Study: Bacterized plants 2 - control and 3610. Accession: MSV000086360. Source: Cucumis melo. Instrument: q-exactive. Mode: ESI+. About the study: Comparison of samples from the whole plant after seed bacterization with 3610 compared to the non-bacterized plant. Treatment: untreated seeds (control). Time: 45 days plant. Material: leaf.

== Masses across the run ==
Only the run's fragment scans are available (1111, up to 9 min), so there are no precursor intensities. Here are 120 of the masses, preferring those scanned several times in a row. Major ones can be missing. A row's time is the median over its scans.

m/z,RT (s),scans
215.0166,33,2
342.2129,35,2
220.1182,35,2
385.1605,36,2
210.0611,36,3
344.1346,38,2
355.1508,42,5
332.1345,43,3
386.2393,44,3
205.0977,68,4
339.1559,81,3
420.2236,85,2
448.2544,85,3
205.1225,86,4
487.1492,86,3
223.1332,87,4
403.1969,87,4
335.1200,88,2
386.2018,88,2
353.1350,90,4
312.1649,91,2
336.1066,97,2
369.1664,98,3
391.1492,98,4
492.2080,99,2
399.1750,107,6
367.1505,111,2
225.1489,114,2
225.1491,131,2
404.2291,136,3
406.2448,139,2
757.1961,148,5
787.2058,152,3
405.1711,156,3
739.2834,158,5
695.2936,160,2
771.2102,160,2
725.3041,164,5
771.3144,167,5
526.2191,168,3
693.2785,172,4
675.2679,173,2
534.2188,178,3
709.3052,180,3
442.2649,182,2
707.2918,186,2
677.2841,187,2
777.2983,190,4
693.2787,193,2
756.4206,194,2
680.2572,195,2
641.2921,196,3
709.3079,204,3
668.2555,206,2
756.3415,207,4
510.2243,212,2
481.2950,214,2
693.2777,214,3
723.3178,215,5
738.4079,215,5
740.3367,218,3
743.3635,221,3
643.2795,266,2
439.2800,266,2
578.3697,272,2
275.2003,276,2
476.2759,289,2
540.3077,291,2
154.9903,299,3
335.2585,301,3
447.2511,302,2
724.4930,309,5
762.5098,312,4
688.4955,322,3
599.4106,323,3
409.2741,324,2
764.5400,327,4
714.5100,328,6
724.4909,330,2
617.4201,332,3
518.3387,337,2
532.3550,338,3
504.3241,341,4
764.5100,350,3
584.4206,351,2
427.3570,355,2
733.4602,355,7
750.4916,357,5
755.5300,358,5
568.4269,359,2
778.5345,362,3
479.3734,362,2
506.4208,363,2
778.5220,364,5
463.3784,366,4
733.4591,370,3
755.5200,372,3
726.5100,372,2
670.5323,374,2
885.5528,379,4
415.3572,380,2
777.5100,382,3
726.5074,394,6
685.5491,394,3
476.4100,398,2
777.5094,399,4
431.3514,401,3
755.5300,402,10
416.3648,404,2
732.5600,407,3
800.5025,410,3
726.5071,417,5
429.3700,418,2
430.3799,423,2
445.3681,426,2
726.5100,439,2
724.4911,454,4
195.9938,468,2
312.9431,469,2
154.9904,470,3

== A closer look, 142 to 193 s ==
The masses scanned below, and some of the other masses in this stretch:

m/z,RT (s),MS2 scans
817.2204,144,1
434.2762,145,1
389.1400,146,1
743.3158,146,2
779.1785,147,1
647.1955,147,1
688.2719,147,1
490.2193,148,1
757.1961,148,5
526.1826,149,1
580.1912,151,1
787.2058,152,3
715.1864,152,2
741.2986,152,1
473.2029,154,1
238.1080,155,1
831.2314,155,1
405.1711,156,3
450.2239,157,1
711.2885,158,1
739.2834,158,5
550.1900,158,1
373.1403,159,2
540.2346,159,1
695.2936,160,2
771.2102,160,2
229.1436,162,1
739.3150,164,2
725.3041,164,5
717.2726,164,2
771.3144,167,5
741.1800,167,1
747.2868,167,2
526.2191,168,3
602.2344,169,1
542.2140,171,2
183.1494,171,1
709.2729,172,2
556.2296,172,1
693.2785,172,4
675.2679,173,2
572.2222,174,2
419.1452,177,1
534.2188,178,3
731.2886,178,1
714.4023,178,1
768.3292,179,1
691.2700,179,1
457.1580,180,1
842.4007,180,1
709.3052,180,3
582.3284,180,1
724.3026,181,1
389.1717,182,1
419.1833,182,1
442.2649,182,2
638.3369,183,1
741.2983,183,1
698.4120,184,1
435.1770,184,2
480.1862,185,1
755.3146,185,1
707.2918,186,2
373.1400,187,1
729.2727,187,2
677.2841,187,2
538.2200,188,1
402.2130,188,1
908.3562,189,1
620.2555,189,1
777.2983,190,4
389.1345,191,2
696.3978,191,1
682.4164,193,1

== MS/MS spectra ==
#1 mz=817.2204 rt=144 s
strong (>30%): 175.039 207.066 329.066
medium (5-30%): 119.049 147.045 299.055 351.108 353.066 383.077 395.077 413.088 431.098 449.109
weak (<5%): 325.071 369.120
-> Tentatively 7-O-(6-sinapoylglucosyl)isoorientin, COc1cc(C=CC(=O)OCC2OC(Oc3cc4oc(-c5ccc(O)c(O)c5)cc(=O)c4c(O)c3C3OC(CO)C(O)C(O)C3O)C(O)C(O)C2O)cc(OC)c1O or a related isomer (C38H40O20, [M+H]+). (p = 0.53). Class: Flavonoids.
Candidates for C38H40O20 [M+H]+, with the chance of each:
  7-O-(6-sinapoylglucosyl)isoorientin, COc1cc(C=CC(=O)OCC2OC(Oc3cc4oc(-c5ccc(O)c(O)c5)cc(=O)c4c(O)c3C3OC(CO)C(O)C(O)C3O)C(O)C(O)C2O)cc(OC)c1O: 0.27
  not listed: 0.73
Peak assignments:
  m/z 449.109 C21H21O11+
  m/z 431.098 C21H19O10+
  m/z 413.088 C21H17O9+
  m/z 395.077 C21H15O8+
  m/z 383.077 C20H15O8+
  m/z 353.066 C19H13O7+
  m/z 351.108 C17H19O8+
  m/z 329.066 C17H13O7+
  m/z 299.055 C16H11O6+
  m/z 207.066 C11H11O4+
  m/z 175.039 C10H7O3+
  m/z 147.045 C9H7O2+
  m/z 119.049 C8H7O+

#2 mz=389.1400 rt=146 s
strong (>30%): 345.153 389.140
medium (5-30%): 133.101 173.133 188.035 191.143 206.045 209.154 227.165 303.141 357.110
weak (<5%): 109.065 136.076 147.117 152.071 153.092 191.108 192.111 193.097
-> Ion formula probably C15H26NaO10+. (p = 0.51).
Peak assignments:
  m/z 389.140 C15H26NaO10+ (precursor)
  m/z 345.153 C14H26NaO8+ (CO2 lost)
  m/z 303.141 C12H24NaO7+ (C3H2O3 lost)
  m/z 227.165 C13H23O3+
  m/z 209.154 C13H21O2+
  m/z 191.143 C13H19O+
  m/z 173.133 C13H17+
  m/z 153.092 C9H13O2+
  m/z 133.101 C10H13+

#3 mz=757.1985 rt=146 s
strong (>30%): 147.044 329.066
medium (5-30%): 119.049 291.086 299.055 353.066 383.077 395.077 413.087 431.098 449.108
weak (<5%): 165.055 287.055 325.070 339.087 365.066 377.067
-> [M+H]+ of C36H36O18: Isoorientin 2''-[p-coumaroyl-(->6)-glucoside], O=C(C=Cc1ccc(O)cc1)OCC1OC(OC2C(c3c(O)cc4oc(-c5ccc(O)c(O)c5)cc(=O)c4c3O)OC(CO)C(O)C2O)C(O)C(O)C1O, or an isomer much like it. (p = 0.99). Class: Flavonoids.
Candidates for C36H36O18 [M+H]+, with the chance of each:
  Isoorientin 2''-[p-coumaroyl-(->6)-glucoside], O=C(C=Cc1ccc(O)cc1)OCC1OC(OC2C(c3c(O)cc4oc(-c5ccc(O)c(O)c5)cc(=O)c4c3O)OC(CO)C(O)C2O)C(O)C(O)C1O: 0.10
  O=C(C=Cc1ccc(O)cc1)OCC1OC(Oc2cc3oc(-c4ccc(O)c(O)c4)cc(=O)c3c(O)c2C2OC(CO)C(O)C(O)C2O)C(O)C(O)C1O (in silico): 0.07
  not listed: 0.83
Peak assignments:
  m/z 449.108 C21H21O11+
  m/z 431.098 C21H19O10+
  m/z 413.087 C21H17O9+
  m/z 395.077 C21H15O8+
  m/z 383.077 C20H15O8+
  m/z 353.066 C19H13O7+
  m/z 329.066 C17H13O7+
  m/z 299.055 C16H11O6+
  m/z 291.086 C15H15O6+
  m/z 147.044 C9H7O2+
  m/z 119.049 C8H7O+

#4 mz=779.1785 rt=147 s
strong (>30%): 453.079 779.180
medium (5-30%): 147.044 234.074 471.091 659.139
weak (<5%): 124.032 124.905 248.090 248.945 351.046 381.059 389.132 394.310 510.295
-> Comes out with scan 3, and together they fit one molecule, C36H36O18, as [M+H]+ there and [M+Na]+ here. Without that clue: Tentatively Isovitexin 7-O-(6'''-caffeoyl)-glucopyranoside, O=C(C=Cc1ccc(O)c(O)c1)OCC1OC(Oc2cc3oc(-c4ccc(O)cc4)cc(=O)c3c(O)c2C2OC(CO)C(O)C(O)C2O)C(O)C(O)C1O or a related isomer (C36H36O18, [M+Na]+). This scan alone may not settle the call. (p = 0.50).
Candidates for C36H36O18 [M+Na]+, with the chance of each:
  Isovitexin 7-O-(6'''-caffeoyl)-glucopyranoside, O=C(C=Cc1ccc(O)c(O)c1)OCC1OC(Oc2cc3oc(-c4ccc(O)cc4)cc(=O)c3c(O)c2C2OC(CO)C(O)C(O)C2O)C(O)C(O)C1O: 0.09
  O=C(C=Cc1ccc(O)c(O)c1)OCC1OC(OC2C(c3c(O)cc4oc(-c5ccc(O)cc5)cc(=O)c4c3O)OC(CO)C(O)C2O)C(O)C(O)C1O: 0.05
  not listed: 0.86
Peak assignments:
  m/z 779.180 C36H36NaO18+ (precursor)
  m/z 453.079 C21H18NaO10+
  m/z 381.059 C18H14NaO8+
  m/z 147.044 C9H7O2+

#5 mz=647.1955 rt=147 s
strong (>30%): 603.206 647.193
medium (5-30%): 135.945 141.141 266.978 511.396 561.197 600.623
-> Likely formula C29H36O15 ([M+Na]+, ion C29H36NaO15+). (p = 0.71).
Peak assignments:
  m/z 647.193 C29H36NaO15+ (precursor)
  m/z 603.206 C28H36NaO13+ (CO2 lost)
  m/z 561.197 C28H33O12+ (CH3NaO3 lost)

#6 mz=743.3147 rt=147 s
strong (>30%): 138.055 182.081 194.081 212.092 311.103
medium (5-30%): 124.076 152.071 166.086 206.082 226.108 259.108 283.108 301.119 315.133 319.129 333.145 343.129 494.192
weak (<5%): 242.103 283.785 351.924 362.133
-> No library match. No confident formula. Small ions: 152.071 C8H10NO2+, 138.055 C7H8NO2+, 124.076 C7H10NO+.

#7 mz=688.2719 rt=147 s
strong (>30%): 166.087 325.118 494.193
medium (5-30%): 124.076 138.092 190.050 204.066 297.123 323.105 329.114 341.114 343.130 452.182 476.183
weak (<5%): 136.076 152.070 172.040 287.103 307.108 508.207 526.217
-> Likely formula C33H41N3O13 ([M+H]+, ion C33H42N3O13+). (p = 0.72).
Peak assignments:
  m/z 526.217 C27H32N3O8+
  m/z 508.207 C27H30N3O7+
  m/z 494.193 C26H28N3O7+
  m/z 476.183 C26H26N3O6+
  m/z 452.182 C24H26N3O6+
  m/z 343.130 C18H19N2O5+
  m/z 341.114 C18H17N2O5+
  m/z 329.114 C17H17N2O5+
  m/z 325.118 C18H17N2O4+
  m/z 307.108 C18H15N2O3+
  m/z 297.123 C17H17N2O3+
  m/z 287.103 C15H15N2O4+
  m/z 204.066 C11H10NO3+
  m/z 190.050 C10H8NO3+
  m/z 166.087 C9H12NO2+
  m/z 152.070 C8H10NO2+
  m/z 138.092 C8H12NO+
  m/z 136.076 C8H10NO+
  m/z 124.076 C7H10NO+

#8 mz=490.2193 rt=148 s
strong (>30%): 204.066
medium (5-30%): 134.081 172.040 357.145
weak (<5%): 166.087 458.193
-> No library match. Ranked ion formulas (unconfirmed): C24H32N3O8+ 0.48. Small ions: 134.081 C5H12NO3+.

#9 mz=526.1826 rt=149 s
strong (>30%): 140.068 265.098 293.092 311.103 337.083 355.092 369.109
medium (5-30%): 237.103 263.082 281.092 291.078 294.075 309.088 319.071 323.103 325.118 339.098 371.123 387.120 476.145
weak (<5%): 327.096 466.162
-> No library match. Ranked ion formulas (unconfirmed): C26H28N3O9+ 0.24. Mass differences fit C8H13NO5 to 323.103.

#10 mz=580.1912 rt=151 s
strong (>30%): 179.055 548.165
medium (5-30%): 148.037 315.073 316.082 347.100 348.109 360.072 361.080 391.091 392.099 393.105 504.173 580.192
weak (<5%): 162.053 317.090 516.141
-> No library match. Ranked ion formulas (unconfirmed): C27H31N3NaO10+ 0.09. Mass differences fit CH4O to 548.165.

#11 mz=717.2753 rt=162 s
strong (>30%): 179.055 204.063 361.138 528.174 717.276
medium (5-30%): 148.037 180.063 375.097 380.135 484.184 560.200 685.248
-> Likely formula C35H42N4O11 ([M+Na]+, ion C35H42N4NaO11+). (p = 0.80).
Candidates for C35H42N4O11 [M+Na]+, with the chance of each:
  COC(=O)C1C(=O)c2c([nH]c(Cc3[nH]c(C=O)c(C)c3CCO)c2C)C1c1[nH]c(CC2NC(=O)C(C(O)CO)=C2C)c(C)c1CC(O)C(=O)O (in silico): 0.06
  COC(=O)C1C(=O)c2c([nH]c(Cc3[nH]c(C=O)c(C)c3CCO)c2C)C1c1[nH]c(C(O)C2NC(=O)C(C(O)CO)=C2C)c(C)c1CCC(=O)O (in silico): 0.04
  not listed: 0.90
Peak assignments:
  m/z 717.276 C35H42N4NaO11+ (precursor)
  m/z 685.248 C34H38N4NaO10+ (CH4O lost)
  m/z 560.200 C28H31N3NaO8+
  m/z 528.174 C27H27N3NaO7+
  m/z 380.135 C18H22NO8+
  m/z 361.138 C16H22N2NaO6+
  m/z 204.063 C9H11NNaO3+
  m/z 180.063 C7H11NNaO3+
  m/z 179.055 C6H11O6+
  m/z 148.037 C6H7NNaO2+

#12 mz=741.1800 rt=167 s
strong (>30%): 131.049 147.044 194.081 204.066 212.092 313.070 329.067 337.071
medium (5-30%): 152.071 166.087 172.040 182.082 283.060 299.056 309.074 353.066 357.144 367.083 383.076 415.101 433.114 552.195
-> Likely formula C39H32O15 ([M+H]+, ion C39H33O15+). (p = 0.85). Class: Flavonoids.
Peak assignments:
  m/z 433.114 C21H21O10+
  m/z 383.076 C20H15O8+
  m/z 367.083 C20H15O7+
  m/z 353.066 C19H13O7+
  m/z 337.071 C19H13O6+
  m/z 329.067 C17H13O7+
  m/z 313.070 C17H13O6+
  m/z 299.056 C16H11O6+
  m/z 283.060 C16H11O5+
  m/z 147.044 C9H7O2+
  m/z 131.049 C9H7O+

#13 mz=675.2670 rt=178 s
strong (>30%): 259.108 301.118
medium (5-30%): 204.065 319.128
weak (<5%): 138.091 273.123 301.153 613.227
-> Ion formula probably C35H39N4O10+. This ion alone may not settle the call. (p = 0.71).
Peak assignments:
  m/z 319.128 C16H19N2O5+
  m/z 301.118 C16H17N2O4+
  m/z 259.108 C14H15N2O3+
  m/z 204.065 C11H10NO3+
  m/z 138.091 C8H12NO+

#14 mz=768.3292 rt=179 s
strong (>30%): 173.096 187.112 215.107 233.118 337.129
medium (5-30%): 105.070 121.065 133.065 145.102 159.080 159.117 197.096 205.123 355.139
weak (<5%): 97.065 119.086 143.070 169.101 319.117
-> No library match. No confident formula. Small ions: 159.117 C12H15+, 145.102 C11H13+, 121.065 C8H9O+, 105.070 C8H9+.

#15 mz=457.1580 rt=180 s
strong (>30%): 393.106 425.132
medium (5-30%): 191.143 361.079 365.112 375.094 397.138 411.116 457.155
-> Likely formula C21H26N2O8 ([M+Na]+, ion C21H26N2NaO8+). This ion alone may not settle the call. (p = 0.76).
Peak assignments:
  m/z 457.155 C21H26N2NaO8+ (precursor)
  m/z 425.132 C20H22N2NaO7+ (CH4O lost)
  m/z 411.116 C19H20N2NaO7+ (C2H6O lost)
  m/z 397.138 C19H22N2NaO6+ (C2H4O2 lost)
  m/z 191.143 C13H19O+

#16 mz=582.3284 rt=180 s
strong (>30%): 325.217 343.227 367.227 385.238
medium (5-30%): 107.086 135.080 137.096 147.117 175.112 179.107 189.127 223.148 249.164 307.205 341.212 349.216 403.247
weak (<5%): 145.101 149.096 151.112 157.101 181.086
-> Tentatively CC(=O)C1C(O)CC2(C)C3CC=C4C(CC(OC5OC(CO)C(O)C(O)C5O)C(=O)C4(C)C)C3(C)C(=O)CC12C or a related isomer (C30H44O10, [M+NH4]+). (p = 0.51). Class: Steroids and steroid derivatives.
Candidates for C30H44O10 [M+NH4]+, with the chance of each:
  CC(=O)C1C(O)CC2(C)C3CC=C4C(CC(OC5OC(CO)C(O)C(O)C5O)C(=O)C4(C)C)C3(C)C(=O)CC12C: 0.39
  not listed: 0.61
Peak assignments:
  m/z 403.247 C24H35O5+
  m/z 385.238 C24H33O4+
  m/z 343.227 C22H31O3+
  m/z 341.212 C22H29O3+
  m/z 325.217 C22H29O2+
  m/z 307.205 C22H27O+
  m/z 249.164 C19H21+
  m/z 223.148 C17H19+
  m/z 189.127 C13H17O+
  m/z 181.086 C10H13O3+
  m/z 179.107 C11H15O2+
  m/z 175.112 C12H15O+
  m/z 157.101 C12H13+
  m/z 147.117 C11H15+
  m/z 145.101 C11H13+
  m/z 137.096 C9H13O+
  m/z 135.080 C9H11O+
  m/z 107.086 C8H11+

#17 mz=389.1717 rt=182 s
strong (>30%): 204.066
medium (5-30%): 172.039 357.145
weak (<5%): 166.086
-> Likely formula C20H24N2O6 ([M+H]+, ion C20H25N2O6+). (p = 0.74).
Peak assignments:
  m/z 357.145 C19H21N2O5+ (CH4O lost)
  m/z 204.066 C11H10NO3+
  m/z 172.039 C10H6NO2+

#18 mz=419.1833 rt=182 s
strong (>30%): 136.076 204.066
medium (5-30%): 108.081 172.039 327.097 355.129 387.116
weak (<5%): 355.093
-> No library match. No confident formula. Small ions: 136.076 C8H10NO+, 108.081 C7H10N+.

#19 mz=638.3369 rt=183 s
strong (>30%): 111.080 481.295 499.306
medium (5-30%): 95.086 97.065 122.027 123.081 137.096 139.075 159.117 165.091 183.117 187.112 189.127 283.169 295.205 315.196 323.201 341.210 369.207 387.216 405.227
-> Likely formula C33H51NO9S ([M+H]+, ion C33H52NO9S+). (p = 0.76).
Candidates for C33H51NO9S [M+H]+, with the chance of each:
  CC1(C)C(=O)C(O)CC2C1=CCC1C2(C)C(=O)CC2(C)C(C(C)(O)C(=O)CC(SCC(N)C(=O)O)C(C)(C)O)C(O)CC12C (in silico): 0.14
  not listed: 0.86
Peak assignments:
  m/z 499.306 C30H43O6+
  m/z 481.295 C30H41O5+
  m/z 405.227 C23H33O6+
  m/z 387.216 C23H31O5+
  m/z 369.207 C23H29O4+
  m/z 341.210 C22H29O3+
  m/z 323.201 C22H27O2+
  m/z 315.196 C20H27O3+
  m/z 295.205 C21H27O+
  m/z 283.169 C19H23O2+
  m/z 189.127 C13H17O+
  m/z 187.112 C13H15O+
  m/z 183.117 C14H15+
  m/z 165.091 C10H13O2+
  m/z 159.117 C12H15+
  m/z 139.075 C8H11O2+
  m/z 137.096 C9H13O+
  m/z 123.081 C8H11O+
  m/z 122.027 C3H8NO2S+
  m/z 111.080 C7H11O+
  m/z 97.065 C6H9O+
  m/z 95.086 C7H11+

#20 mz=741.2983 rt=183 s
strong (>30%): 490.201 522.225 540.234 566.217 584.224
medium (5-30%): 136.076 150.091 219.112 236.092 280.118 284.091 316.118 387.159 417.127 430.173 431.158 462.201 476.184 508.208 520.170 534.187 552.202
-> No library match. No confident formula. Small ions: 150.091 C9H12NO+, 136.076 C8H10NO+.

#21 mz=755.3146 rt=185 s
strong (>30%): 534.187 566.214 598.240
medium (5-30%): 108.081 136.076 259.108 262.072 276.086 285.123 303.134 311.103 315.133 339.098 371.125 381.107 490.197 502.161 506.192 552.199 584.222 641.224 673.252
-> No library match. No confident formula. Small ions: 136.076 C8H10NO+, 108.081 C7H10N+.

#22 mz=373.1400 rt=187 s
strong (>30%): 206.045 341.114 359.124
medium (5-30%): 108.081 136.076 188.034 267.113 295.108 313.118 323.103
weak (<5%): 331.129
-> Likely formula C19H20N2O6 ([M+H]+, ion C19H21N2O6+). (p = 0.86).
Peak assignments:
  m/z 359.124 C18H19N2O6+ (CH2 lost)
  m/z 341.114 C18H17N2O5+ (CH4O lost)
  m/z 331.129 C17H19N2O5+ (C2H2O lost)
  m/z 323.103 C18H15N2O4+
  m/z 313.118 C17H17N2O4+ (C2H4O2 lost)
  m/z 295.108 C17H15N2O3+ (C2H6O3 lost)
  m/z 267.113 C16H15N2O2+
  m/z 206.045 C10H8NO4+
  m/z 188.034 C10H6NO3+
  m/z 136.076 C8H10NO+
  m/z 108.081 C7H10N+

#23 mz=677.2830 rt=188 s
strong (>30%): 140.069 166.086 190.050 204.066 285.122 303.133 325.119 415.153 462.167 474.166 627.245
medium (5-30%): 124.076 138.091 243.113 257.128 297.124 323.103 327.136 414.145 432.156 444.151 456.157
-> Likely formula C35H40N4O10 ([M+H]+, ion C35H41N4O10+). (p = 0.98). Class: Tetrapyrroles and derivatives.
Peak assignments:
  m/z 627.245 C34H35N4O8+
  m/z 474.166 C26H24N3O6+
  m/z 462.167 C25H24N3O6+
  m/z 444.151 C22H24N2O8+•
  m/z 432.156 C24H22N3O5+
  m/z 414.145 C24H20N3O4+
  m/z 325.119 C18H17N2O4+
  m/z 323.103 C18H15N2O4+
  m/z 303.133 C16H19N2O4+
  m/z 297.124 C17H17N2O3+
  m/z 285.122 C16H17N2O3+
  m/z 257.128 C15H17N2O2+
  m/z 243.113 C14H15N2O2+
  m/z 204.066 C11H10NO3+
  m/z 190.050 C10H8NO3+
  m/z 166.086 C9H12NO2+
  m/z 140.069 C5H8N4O+•
  m/z 138.091 C8H12NO+
  m/z 124.076 C7H10NO+

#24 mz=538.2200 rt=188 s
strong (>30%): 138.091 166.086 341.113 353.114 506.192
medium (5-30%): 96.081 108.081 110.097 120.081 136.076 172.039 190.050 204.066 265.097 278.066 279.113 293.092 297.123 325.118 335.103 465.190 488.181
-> Likely formula C28H31N3O8 ([M+H]+, ion C28H32N3O8+). (p = 0.82).
Peak assignments:
  m/z 506.192 C27H28N3O7+ (CH4O lost)
  m/z 488.181 C27H26N3O6+
  m/z 465.190 C27H29O7+ (CH3N3O lost)
  m/z 353.114 C19H17N2O5+
  m/z 341.113 C18H17N2O5+
  m/z 335.103 C19H15N2O4+
  m/z 325.118 C18H17N2O4+
  m/z 297.123 C17H17N2O3+
  m/z 293.092 C17H13N2O3+
  m/z 279.113 C17H15N2O2+
  m/z 278.066 C13H12NO6+
  m/z 265.097 C16H13N2O2+
  m/z 204.066 C11H10NO3+
  m/z 190.050 C10H8NO3+
  m/z 172.039 C10H6NO2+
  m/z 166.086 C9H12NO2+
  m/z 138.091 C8H12NO+
  m/z 136.076 C8H10NO+
  m/z 120.081 C8H10N+
  m/z 110.097 C7H12N+
  m/z 108.081 C7H10N+
  m/z 96.081 C6H10N+

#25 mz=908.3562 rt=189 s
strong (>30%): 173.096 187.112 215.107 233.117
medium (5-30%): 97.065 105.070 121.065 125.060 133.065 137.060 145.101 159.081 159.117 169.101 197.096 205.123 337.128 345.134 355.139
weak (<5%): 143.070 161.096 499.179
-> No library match. No confident formula. Small ions: 159.117 C12H15+, 145.101 C11H13+, 125.060 C7H9O2+, 121.065 C8H9O+, 105.070 C8H9+, 97.065 C6H9O+.

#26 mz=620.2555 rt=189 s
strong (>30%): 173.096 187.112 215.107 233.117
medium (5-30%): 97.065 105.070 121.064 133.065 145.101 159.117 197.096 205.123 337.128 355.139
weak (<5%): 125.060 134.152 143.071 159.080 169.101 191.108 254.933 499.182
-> Likely formula C27H38O15 ([M+NH4]+, ion C27H42NO15+). (p = 0.73).
Peak assignments:
  m/z 499.182 C23H31O12+
  m/z 355.139 C17H23O8+
  m/z 337.128 C17H21O7+
  m/z 233.117 C14H17O3+
  m/z 215.107 C14H15O2+
  m/z 205.123 C13H17O2+
  m/z 197.096 C14H13O+
  m/z 187.112 C13H15O+
  m/z 173.096 C12H13O+
  m/z 159.117 C12H15+
  m/z 159.080 C11H11O+
  m/z 145.101 C11H13+
  m/z 133.065 C9H9O+
  m/z 125.060 C7H9O2+
  m/z 121.064 C8H9O+
  m/z 105.070 C8H9+
  m/z 97.065 C6H9O+

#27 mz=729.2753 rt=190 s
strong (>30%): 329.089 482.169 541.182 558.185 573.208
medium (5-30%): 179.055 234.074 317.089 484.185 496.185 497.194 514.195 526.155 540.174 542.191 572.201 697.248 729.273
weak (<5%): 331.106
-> Likely formula C36H42N4O11 ([M+Na]+, ion C36H42N4NaO11+). This ion alone may not settle the call. (p = 0.71).
Peak assignments:
  m/z 729.273 C36H42N4NaO11+ (precursor)
  m/z 697.248 C35H38N4NaO10+ (CH4O lost)
  m/z 558.185 C28H29N3NaO8+
  m/z 540.174 C28H27N3NaO7+
  m/z 526.155 C24H27N2NaO10+•
  m/z 514.195 C27H29N3NaO6+
  m/z 484.185 C26H27N3NaO5+
  m/z 482.169 C26H25N3NaO5+
  m/z 331.106 C18H16N2NaO3+
  m/z 234.074 C10H13NNaO4+
  m/z 179.055 C6H11O6+

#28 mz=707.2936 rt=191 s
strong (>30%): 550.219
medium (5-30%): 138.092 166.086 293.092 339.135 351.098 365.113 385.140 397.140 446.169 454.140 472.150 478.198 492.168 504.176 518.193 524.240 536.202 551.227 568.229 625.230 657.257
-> Appears at about the same time as scan 27, and the two masses fit one molecule, C36H42N4O11, as [M+Na]+ there and [M+H]+ here. That would make the ion C36H43N4O11+.
Peak assignments:
  m/z 657.257 C35H37N4O9+
  m/z 625.230 C34H33N4O8+
  m/z 568.229 C29H34N3O9+
  m/z 550.219 C29H32N3O8+
  m/z 536.202 C28H30N3O8+
  m/z 524.240 C28H34N3O7+
  m/z 518.193 C28H28N3O7+
  m/z 504.176 C27H26N3O7+
  m/z 478.198 C26H28N3O6+
  m/z 472.150 C26H22N3O6+
  m/z 454.140 C26H20N3O5+
  m/z 397.140 C21H21N2O6+
  m/z 385.140 C20H21N2O6+
  m/z 365.113 C20H17N2O5+
  m/z 351.098 C19H15N2O5+
  m/z 339.135 C19H19N2O4+
  m/z 293.092 C17H13N2O3+
  m/z 166.086 C9H12NO2+
  m/z 138.092 C8H12NO+

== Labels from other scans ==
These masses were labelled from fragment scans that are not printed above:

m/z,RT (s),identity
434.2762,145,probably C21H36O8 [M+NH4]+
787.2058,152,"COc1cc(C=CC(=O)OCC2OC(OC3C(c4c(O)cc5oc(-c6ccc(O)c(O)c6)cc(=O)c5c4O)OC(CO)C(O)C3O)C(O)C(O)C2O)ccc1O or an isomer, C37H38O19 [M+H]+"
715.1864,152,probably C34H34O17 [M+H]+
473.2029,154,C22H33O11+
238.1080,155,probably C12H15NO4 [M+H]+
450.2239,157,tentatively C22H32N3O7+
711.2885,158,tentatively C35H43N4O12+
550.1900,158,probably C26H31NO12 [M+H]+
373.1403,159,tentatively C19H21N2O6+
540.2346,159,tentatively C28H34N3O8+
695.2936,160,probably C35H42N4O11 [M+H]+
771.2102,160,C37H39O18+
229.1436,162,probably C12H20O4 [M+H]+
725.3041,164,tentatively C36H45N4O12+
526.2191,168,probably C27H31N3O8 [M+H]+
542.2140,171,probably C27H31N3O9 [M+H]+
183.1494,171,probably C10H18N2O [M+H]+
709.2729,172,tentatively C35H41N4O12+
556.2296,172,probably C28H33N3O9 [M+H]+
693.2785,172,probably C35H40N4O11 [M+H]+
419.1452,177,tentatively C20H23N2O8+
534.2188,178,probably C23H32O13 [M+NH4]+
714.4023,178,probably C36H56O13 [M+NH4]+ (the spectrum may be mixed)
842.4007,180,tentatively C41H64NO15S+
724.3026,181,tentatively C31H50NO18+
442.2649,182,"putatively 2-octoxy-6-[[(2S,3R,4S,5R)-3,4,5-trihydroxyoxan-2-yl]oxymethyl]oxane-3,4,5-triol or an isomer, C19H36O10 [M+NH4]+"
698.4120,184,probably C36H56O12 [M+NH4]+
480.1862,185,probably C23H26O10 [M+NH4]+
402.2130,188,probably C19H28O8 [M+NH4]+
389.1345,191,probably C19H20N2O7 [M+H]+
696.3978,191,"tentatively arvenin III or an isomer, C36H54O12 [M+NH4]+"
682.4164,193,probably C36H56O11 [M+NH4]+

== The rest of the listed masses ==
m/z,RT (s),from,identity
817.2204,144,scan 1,"tentatively 7-O-(6-sinapoylglucosyl)isoorientin or an isomer, C38H40O20 [M+H]+"
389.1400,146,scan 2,tentatively C15H26NaO10+
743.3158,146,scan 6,unknown
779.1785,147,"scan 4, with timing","tentatively Isovitexin 7-O-(6'''-caffeoyl)-glucopyranoside or an isomer, C36H36O18 [M+Na]+, though it may just be [M+Na]+ of the molecule that gives 757.1961 (C36H36O18)"
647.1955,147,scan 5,probably C29H36O15 [M+Na]+
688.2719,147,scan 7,probably C33H41N3O13 [M+H]+
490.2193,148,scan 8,unknown
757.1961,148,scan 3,"Isoorientin 2''-[p-coumaroyl-(->6)-glucoside] or an isomer, C36H36O18 [M+H]+"
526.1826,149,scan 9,unknown
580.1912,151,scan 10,unknown
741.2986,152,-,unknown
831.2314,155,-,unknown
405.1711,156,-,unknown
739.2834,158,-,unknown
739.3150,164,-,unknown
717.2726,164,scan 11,probably C35H42N4O11 [M+Na]+
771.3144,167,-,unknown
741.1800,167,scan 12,probably C39H32O15 [M+H]+
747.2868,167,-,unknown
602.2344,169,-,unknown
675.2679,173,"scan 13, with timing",probably [M+H-H2O]+ of the molecule that gives 693.2785 (C35H40N4O11)
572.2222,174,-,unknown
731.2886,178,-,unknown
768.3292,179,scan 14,unknown
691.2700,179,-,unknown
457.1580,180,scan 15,probably C21H26N2O8 [M+Na]+
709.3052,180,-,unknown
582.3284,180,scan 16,"tentatively CC(=O)C1C(O)CC2(C)C3CC=C4C(CC(OC5OC(CO)C(O)C(O)C5O)C(=O)C4(C)C)C3(C)C(=O)CC12C or an isomer, C30H44O10 [M+NH4]+"
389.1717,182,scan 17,probably C20H24N2O6 [M+H]+
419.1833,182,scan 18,unknown
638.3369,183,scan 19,probably C33H51NO9S [M+H]+
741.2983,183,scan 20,unknown
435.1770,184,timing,probably [M+H]+ of the molecule that gives 457.1580 (C21H26N2O8)
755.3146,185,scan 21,unknown
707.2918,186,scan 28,probably C36H42N4O11 [M+H]+
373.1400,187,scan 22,probably C19H20N2O6 [M+H]+
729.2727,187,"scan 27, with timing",probably [M+Na]+ of the molecule that gives 707.2918 (C36H42N4O11)
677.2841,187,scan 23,probably C35H40N4O10 [M+H]+
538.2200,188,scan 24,probably C28H31N3O8 [M+H]+
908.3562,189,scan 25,unknown
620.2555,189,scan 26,probably C27H38O15 [M+NH4]+
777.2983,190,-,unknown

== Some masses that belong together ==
- At 172 s, 2 masses probably come from one molecule, C35H40N4O11: 693.2785 [M+H]+ and 675.2679 [M+H-H2O]+.
- At 180 s, 2 masses probably come from one molecule, C21H26N2O8: 457.1580 [M+Na]+ and 435.1770 [M+H]+.
- At 186 s, 2 masses probably come from one molecule, C36H42N4O11: 707.2918 [M+H]+ and 729.2727 [M+Na]+.